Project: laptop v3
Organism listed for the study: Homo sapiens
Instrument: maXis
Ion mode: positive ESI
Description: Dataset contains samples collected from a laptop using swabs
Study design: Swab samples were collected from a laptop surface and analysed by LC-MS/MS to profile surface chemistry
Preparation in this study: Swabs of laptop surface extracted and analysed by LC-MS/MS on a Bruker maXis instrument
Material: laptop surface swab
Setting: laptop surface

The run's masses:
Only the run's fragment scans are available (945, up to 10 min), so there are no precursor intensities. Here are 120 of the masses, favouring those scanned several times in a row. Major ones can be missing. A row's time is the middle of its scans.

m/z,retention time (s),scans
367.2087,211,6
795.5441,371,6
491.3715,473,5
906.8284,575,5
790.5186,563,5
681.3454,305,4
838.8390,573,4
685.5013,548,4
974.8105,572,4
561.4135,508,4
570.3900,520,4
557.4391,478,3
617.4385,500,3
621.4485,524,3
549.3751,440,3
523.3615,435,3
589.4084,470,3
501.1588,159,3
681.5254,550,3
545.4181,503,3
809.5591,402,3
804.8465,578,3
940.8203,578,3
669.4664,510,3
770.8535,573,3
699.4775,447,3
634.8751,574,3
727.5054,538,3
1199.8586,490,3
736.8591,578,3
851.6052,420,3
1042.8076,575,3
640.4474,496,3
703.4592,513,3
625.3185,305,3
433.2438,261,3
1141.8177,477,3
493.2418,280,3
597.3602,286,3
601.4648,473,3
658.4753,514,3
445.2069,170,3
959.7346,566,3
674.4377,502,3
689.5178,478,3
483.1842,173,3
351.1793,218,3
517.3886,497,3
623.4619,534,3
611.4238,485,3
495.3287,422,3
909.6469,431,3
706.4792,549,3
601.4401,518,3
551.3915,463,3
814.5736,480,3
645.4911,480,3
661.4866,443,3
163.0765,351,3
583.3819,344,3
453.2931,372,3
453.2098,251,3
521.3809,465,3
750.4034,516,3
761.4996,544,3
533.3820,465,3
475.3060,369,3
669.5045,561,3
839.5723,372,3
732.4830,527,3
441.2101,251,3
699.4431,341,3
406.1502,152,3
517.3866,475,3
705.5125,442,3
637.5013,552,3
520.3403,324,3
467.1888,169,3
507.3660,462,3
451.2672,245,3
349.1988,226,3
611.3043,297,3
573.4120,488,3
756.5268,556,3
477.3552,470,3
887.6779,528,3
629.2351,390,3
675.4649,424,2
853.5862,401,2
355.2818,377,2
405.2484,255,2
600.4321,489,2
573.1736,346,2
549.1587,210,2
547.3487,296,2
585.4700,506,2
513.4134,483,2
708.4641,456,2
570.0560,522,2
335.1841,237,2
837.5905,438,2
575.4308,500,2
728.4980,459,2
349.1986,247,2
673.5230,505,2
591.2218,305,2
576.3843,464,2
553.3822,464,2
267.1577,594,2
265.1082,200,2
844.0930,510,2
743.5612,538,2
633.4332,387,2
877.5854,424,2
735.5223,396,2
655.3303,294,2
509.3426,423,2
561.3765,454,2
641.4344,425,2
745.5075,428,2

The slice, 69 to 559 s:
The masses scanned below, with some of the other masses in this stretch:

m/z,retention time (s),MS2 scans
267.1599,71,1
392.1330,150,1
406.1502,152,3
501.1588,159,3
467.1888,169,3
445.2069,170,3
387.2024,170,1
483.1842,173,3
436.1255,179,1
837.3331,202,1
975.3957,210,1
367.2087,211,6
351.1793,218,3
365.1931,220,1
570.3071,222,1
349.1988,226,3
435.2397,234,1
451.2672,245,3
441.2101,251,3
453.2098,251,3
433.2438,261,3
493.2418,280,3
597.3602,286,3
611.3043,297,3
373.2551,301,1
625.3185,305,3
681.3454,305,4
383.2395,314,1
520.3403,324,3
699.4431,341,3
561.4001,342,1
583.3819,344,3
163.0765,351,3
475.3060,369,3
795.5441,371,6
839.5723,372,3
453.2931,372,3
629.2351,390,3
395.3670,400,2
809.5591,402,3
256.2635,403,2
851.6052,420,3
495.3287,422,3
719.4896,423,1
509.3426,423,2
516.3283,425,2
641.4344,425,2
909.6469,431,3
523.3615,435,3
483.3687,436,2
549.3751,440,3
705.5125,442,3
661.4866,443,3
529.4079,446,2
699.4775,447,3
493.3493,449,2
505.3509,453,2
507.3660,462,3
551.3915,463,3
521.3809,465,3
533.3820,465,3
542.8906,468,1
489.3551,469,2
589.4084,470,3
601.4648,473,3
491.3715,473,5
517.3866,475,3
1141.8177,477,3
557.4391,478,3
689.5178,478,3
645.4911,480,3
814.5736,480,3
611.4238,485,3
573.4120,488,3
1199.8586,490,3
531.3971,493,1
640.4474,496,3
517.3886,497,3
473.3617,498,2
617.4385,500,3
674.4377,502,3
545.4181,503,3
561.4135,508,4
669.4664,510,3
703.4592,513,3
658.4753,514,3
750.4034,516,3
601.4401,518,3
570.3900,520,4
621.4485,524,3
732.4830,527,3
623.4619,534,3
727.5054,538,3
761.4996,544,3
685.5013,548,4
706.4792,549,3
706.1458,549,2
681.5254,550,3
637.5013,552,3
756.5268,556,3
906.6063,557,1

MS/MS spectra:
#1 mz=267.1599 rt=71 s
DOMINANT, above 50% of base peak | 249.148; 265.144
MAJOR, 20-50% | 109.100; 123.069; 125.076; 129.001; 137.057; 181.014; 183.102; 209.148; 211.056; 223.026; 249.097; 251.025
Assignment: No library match. No confident formula. Mass differences fit H2O to 249.148.

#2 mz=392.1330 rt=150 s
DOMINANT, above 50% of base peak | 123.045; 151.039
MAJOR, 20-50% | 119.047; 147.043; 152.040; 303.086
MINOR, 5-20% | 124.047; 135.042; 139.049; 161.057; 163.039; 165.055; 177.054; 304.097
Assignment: Best ion formula, uncertain: C19H22NO8+. Confidence 0.83.
Assigned peaks:
- m/z 147.043 C9H7O2+
- m/z 151.039 C8H7O3+
- m/z 163.039 C9H7O3+
- m/z 165.055 C9H9O3+
- m/z 177.054 C10H9O3+
- m/z 303.086 C16H15O6+ loss of C3H7NO2

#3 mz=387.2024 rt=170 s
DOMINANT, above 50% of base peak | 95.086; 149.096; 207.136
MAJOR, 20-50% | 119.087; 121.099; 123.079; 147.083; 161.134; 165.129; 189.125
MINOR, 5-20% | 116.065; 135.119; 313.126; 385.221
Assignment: Ion C19H31O8+, likely [M+H]+ of C19H30O8; structure open. Some main peaks are unassigned, so the spectrum may be mixed.

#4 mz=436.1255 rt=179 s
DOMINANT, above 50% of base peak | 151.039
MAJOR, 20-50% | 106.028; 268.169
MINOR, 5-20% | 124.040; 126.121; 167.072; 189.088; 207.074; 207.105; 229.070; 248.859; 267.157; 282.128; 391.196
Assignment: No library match. No confident formula. Low-mass fragments fit 124.040 C6H6NO2+.

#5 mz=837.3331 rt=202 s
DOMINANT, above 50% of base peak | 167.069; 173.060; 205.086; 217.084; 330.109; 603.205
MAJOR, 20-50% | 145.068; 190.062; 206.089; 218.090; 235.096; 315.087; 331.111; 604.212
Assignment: Best ion formula, uncertain: C44H53O16+. Confidence 0.87.
Assigned peaks:
- m/z 167.069 C9H11O3+
- m/z 173.060 C11H9O2+
- m/z 190.062 C11H10O3+•
- m/z 205.086 C12H13O3+
- m/z 217.084 C13H13O3+
- m/z 235.096 C13H15O4+
- m/z 315.087 C17H15O6+
- m/z 330.109 C18H18O6+•
- m/z 603.205 C30H35O13+
- m/z 604.212 C30H36O13+•

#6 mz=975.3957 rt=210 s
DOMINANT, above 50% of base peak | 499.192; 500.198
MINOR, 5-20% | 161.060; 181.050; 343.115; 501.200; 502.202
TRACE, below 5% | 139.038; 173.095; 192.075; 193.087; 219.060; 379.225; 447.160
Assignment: Best ion formula, uncertain: C50H64NaO18+. Another ion of the same compound would help confirm this. Confidence 0.55.
Assigned peaks:
- m/z 161.060 C10H9O2+
- m/z 181.050 C9H9O4+
- m/z 193.087 C11H13O3+

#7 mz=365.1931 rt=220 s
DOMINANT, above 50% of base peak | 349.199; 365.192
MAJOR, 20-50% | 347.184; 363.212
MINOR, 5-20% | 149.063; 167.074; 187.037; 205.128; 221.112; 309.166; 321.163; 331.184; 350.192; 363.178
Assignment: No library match. No confident formula. Mass differences fit H2O to 347.184.

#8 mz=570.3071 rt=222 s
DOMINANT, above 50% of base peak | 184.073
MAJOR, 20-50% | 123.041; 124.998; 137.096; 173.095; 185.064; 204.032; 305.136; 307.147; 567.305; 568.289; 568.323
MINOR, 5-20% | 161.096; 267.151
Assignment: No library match. No confident formula. Low-mass fragments fit 137.096 C9H13O+.

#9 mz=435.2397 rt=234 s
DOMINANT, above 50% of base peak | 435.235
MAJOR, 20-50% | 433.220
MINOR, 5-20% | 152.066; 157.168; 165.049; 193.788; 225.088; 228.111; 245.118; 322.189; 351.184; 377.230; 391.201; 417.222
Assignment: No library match. No confident formula.

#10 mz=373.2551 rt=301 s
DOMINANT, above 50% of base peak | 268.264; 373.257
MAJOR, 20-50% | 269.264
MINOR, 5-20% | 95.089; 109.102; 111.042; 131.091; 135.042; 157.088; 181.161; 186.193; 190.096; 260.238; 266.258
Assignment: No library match. No confident formula.

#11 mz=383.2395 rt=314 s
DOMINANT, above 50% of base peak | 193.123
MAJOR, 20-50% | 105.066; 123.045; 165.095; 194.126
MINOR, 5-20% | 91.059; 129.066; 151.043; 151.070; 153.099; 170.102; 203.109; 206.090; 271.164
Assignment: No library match. No confident formula. Low-mass fragments fit 123.045 C7H7O2+.

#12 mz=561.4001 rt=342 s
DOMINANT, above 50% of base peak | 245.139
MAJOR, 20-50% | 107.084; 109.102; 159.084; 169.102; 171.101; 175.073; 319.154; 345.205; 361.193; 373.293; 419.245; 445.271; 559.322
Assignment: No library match. No confident formula. Low-mass fragments fit 169.102 C13H13+, 109.102 C8H13+.

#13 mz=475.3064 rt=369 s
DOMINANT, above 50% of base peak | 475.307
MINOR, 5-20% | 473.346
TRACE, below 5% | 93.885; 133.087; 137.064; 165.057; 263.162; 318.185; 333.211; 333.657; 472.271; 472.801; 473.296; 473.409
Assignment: Best ion formula, uncertain: C28H43O6+. A better scan would help confirm this.

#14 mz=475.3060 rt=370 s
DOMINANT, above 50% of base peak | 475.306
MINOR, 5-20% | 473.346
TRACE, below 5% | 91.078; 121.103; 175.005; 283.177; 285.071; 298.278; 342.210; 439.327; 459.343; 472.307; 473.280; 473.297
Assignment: Best ion formula, uncertain: C28H43O6+. A better scan would help confirm this.

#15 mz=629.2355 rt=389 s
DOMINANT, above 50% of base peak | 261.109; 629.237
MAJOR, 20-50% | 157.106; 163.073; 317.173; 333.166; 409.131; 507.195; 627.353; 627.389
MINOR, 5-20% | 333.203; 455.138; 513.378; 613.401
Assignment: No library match. No confident formula.

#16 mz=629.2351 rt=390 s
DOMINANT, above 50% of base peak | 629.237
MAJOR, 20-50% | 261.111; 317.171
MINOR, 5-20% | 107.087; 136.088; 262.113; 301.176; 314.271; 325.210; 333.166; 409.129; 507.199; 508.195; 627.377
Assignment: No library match. No confident formula.

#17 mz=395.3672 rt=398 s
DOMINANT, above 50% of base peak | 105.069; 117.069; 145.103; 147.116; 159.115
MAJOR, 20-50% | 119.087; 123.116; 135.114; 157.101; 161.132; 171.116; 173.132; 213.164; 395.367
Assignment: The ion is C29H47+. A better scan would help confirm this.

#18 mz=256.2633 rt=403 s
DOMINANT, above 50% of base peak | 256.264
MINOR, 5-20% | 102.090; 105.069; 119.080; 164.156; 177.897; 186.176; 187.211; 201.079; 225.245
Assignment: Best ion formula, uncertain: C16H34NO+.

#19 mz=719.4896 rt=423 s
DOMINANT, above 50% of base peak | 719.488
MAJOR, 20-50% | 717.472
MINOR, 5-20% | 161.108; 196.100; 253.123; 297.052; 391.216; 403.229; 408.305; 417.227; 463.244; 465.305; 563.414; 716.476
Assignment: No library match. No confident formula.

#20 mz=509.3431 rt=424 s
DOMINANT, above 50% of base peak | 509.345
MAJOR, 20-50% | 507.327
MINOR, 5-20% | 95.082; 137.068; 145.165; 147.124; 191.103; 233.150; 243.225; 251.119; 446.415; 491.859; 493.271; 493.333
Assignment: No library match. No confident formula. Low-mass fragments fit 147.124 C5H15N4O+.

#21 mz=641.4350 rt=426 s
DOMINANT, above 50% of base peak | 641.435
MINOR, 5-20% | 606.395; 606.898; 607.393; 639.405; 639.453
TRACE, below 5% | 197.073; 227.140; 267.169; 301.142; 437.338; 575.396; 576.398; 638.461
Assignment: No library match. No confident formula. Mass differences fit H2O + NH3 to 606.395.

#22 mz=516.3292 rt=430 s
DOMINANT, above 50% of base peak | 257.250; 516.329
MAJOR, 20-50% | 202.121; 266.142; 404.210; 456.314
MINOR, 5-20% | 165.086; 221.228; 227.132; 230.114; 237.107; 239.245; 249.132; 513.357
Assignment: Best ion formula, uncertain: C28H47NNaO6+. A better scan would help confirm this.

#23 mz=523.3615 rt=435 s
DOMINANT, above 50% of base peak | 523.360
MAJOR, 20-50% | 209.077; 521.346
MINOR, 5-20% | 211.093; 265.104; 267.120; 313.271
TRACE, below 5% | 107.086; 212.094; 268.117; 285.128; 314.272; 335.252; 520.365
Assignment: The ion is C28H52NaO7+.

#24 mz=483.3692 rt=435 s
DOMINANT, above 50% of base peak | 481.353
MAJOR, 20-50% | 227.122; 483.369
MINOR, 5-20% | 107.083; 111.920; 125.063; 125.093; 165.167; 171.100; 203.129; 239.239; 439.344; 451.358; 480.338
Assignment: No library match. No confident formula.

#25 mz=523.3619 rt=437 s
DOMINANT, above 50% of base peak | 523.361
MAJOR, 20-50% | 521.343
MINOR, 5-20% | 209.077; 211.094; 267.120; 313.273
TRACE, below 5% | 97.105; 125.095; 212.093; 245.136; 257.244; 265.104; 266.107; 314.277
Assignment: The ion is C28H52NaO7+.

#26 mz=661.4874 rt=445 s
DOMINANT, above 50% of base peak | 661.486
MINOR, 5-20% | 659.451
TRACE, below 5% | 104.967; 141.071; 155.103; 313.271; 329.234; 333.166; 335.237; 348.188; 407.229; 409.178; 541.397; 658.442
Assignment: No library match. No confident formula.

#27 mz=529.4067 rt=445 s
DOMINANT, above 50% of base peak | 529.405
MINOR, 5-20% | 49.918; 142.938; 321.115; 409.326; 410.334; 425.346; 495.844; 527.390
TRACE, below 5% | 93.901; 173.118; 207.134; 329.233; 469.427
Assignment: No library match. No confident formula. Low-mass fragments fit 173.118 C9H17O3+.

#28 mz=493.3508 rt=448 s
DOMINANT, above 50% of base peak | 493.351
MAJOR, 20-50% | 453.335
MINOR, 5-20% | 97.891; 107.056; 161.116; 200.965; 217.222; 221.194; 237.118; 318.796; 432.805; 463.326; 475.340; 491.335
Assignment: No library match. No confident formula. Mass differences fit H2O to 475.340.

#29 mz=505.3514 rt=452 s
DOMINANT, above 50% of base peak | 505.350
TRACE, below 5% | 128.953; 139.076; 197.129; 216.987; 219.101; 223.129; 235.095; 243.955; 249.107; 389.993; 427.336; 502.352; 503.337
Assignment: Best ion formula, uncertain: C30H49O6+. A better scan would help confirm this.

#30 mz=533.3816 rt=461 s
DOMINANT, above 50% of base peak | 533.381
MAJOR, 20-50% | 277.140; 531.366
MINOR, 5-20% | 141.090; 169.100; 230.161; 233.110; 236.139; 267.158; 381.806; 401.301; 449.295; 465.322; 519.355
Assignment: Best ion formula, uncertain: C30H54NaO6+. This spectrum alone may not be enough to confirm it.

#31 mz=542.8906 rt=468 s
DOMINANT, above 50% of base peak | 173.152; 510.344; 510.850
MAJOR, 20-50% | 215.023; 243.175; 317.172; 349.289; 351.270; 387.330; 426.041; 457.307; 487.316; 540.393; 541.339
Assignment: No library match. No confident formula.

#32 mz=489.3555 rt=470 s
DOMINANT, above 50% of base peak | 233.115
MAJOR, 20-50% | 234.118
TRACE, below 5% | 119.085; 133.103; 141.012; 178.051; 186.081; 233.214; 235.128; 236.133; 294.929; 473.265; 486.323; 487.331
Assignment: Best ion formula, uncertain: C30H49O5+. A better scan would help confirm this.

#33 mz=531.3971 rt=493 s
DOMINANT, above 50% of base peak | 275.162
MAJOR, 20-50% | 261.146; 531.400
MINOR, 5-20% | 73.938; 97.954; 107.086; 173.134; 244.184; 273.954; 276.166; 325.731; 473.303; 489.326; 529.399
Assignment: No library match. No confident formula. Low-mass fragments fit 107.086 C8H11+.

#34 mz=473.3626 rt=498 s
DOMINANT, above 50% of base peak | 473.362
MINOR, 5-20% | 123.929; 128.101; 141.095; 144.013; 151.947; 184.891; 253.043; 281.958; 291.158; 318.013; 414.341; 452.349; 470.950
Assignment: Best ion formula, uncertain: C30H49O4+.

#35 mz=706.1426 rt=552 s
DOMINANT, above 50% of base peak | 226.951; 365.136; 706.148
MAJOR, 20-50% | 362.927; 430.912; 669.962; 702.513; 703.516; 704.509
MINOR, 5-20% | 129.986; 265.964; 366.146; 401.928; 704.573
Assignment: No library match. Formula candidates: C27H31F2N3O15P+ 1.00. Top candidate: [M+H]+ of C27H30F2N3O15P.

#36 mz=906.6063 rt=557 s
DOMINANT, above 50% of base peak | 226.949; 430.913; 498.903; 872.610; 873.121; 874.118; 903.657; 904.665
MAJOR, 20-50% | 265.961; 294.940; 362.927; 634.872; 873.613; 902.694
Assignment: Best ion formula, uncertain: C47H89NO13P+. Some main peaks are unassigned, so the spectrum may be mixed.

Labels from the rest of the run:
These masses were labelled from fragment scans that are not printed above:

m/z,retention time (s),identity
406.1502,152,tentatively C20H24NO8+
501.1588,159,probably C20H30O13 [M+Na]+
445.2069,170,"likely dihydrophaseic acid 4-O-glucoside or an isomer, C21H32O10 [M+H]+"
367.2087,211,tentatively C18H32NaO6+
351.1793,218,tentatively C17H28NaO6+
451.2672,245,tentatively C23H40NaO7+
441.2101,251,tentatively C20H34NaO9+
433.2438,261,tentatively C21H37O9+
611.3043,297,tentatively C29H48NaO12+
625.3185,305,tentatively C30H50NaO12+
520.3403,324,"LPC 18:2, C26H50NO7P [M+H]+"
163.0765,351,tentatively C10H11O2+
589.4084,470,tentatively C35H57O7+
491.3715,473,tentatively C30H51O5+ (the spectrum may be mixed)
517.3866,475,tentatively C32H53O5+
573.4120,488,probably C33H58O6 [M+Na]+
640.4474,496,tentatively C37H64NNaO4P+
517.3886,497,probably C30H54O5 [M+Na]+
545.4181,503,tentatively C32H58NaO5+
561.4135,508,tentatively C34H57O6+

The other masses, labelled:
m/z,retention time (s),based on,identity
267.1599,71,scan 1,unassigned
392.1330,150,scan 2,tentatively C19H22NO8+
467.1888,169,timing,probably [M+Na]+ of the molecule that gives 445.2069 (likely dihydrophaseic acid 4-O-glucoside or an isomer)
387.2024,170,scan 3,probably C19H30O8 [M+H]+ (the spectrum may be mixed)
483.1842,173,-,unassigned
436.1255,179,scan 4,unassigned
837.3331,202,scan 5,tentatively C44H53O16+
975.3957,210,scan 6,tentatively C50H64NaO18+
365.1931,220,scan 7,unassigned
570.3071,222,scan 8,unassigned
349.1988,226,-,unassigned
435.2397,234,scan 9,unassigned
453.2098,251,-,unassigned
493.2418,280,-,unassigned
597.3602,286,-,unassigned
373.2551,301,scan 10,unassigned
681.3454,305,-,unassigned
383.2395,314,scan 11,unassigned
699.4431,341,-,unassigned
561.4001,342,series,"likely a PEG-type polymer or detergent, one of a series with steps of C2H4O"
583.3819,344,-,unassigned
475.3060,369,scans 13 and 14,"tentatively C28H43O6+, in a PEG-type series, so probably a contaminant"
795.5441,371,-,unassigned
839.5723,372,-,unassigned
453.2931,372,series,"likely a PEG-type polymer or detergent, one of a series with steps of C2H4O"
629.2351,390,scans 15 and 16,unassigned
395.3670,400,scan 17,probably C29H47+
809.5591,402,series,"likely a PEG-type polymer or detergent, one of a series with steps of C2H4O"
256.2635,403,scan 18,tentatively C16H34NO+
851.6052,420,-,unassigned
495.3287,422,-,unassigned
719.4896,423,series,"likely a PEG-type polymer or detergent, one of a series with steps of C2H4O"
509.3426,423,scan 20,unassigned
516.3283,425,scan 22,tentatively C28H47NNaO6+
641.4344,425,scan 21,unassigned
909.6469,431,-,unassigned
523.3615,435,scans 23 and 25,probably C28H52NaO7+
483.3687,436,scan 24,unassigned
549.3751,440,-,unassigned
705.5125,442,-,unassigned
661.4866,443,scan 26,unassigned
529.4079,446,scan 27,unassigned
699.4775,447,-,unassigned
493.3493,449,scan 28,unassigned
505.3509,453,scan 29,tentatively C30H49O6+
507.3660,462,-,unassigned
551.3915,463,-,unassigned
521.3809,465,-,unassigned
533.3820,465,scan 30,tentatively C30H54NaO6+
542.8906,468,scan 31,unassigned
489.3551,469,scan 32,tentatively C30H49O5+
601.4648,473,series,"likely a PEG-type polymer or detergent, one of a series with steps of C2H4O"
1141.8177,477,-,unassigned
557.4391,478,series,"likely a PEG-type polymer or detergent, one of a series with steps of C2H4O"
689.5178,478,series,"likely a PEG-type polymer or detergent, one of a series with steps of C2H4O"
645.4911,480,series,"likely a PEG-type polymer or detergent, one of a series with steps of C2H4O"
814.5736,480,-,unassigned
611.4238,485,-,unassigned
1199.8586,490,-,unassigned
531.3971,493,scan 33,unassigned
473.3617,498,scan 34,tentatively C30H49O4+
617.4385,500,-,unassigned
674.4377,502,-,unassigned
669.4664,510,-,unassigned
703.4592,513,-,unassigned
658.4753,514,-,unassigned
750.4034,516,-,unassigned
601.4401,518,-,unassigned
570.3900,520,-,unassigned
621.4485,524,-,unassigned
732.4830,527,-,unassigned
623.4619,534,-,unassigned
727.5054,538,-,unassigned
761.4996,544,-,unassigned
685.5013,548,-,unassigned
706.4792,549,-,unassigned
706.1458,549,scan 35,unassigned
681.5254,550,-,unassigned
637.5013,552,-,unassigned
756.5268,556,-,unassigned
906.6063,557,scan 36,tentatively C47H89NO13P+ (the spectrum may be mixed)

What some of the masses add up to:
- At 170 s, 2 masses probably come from one molecule, likely dihydrophaseic acid 4-O-glucoside or an isomer (C21H32O10): 445.2069 [M+H]+ and 467.1888 [M+Na]+.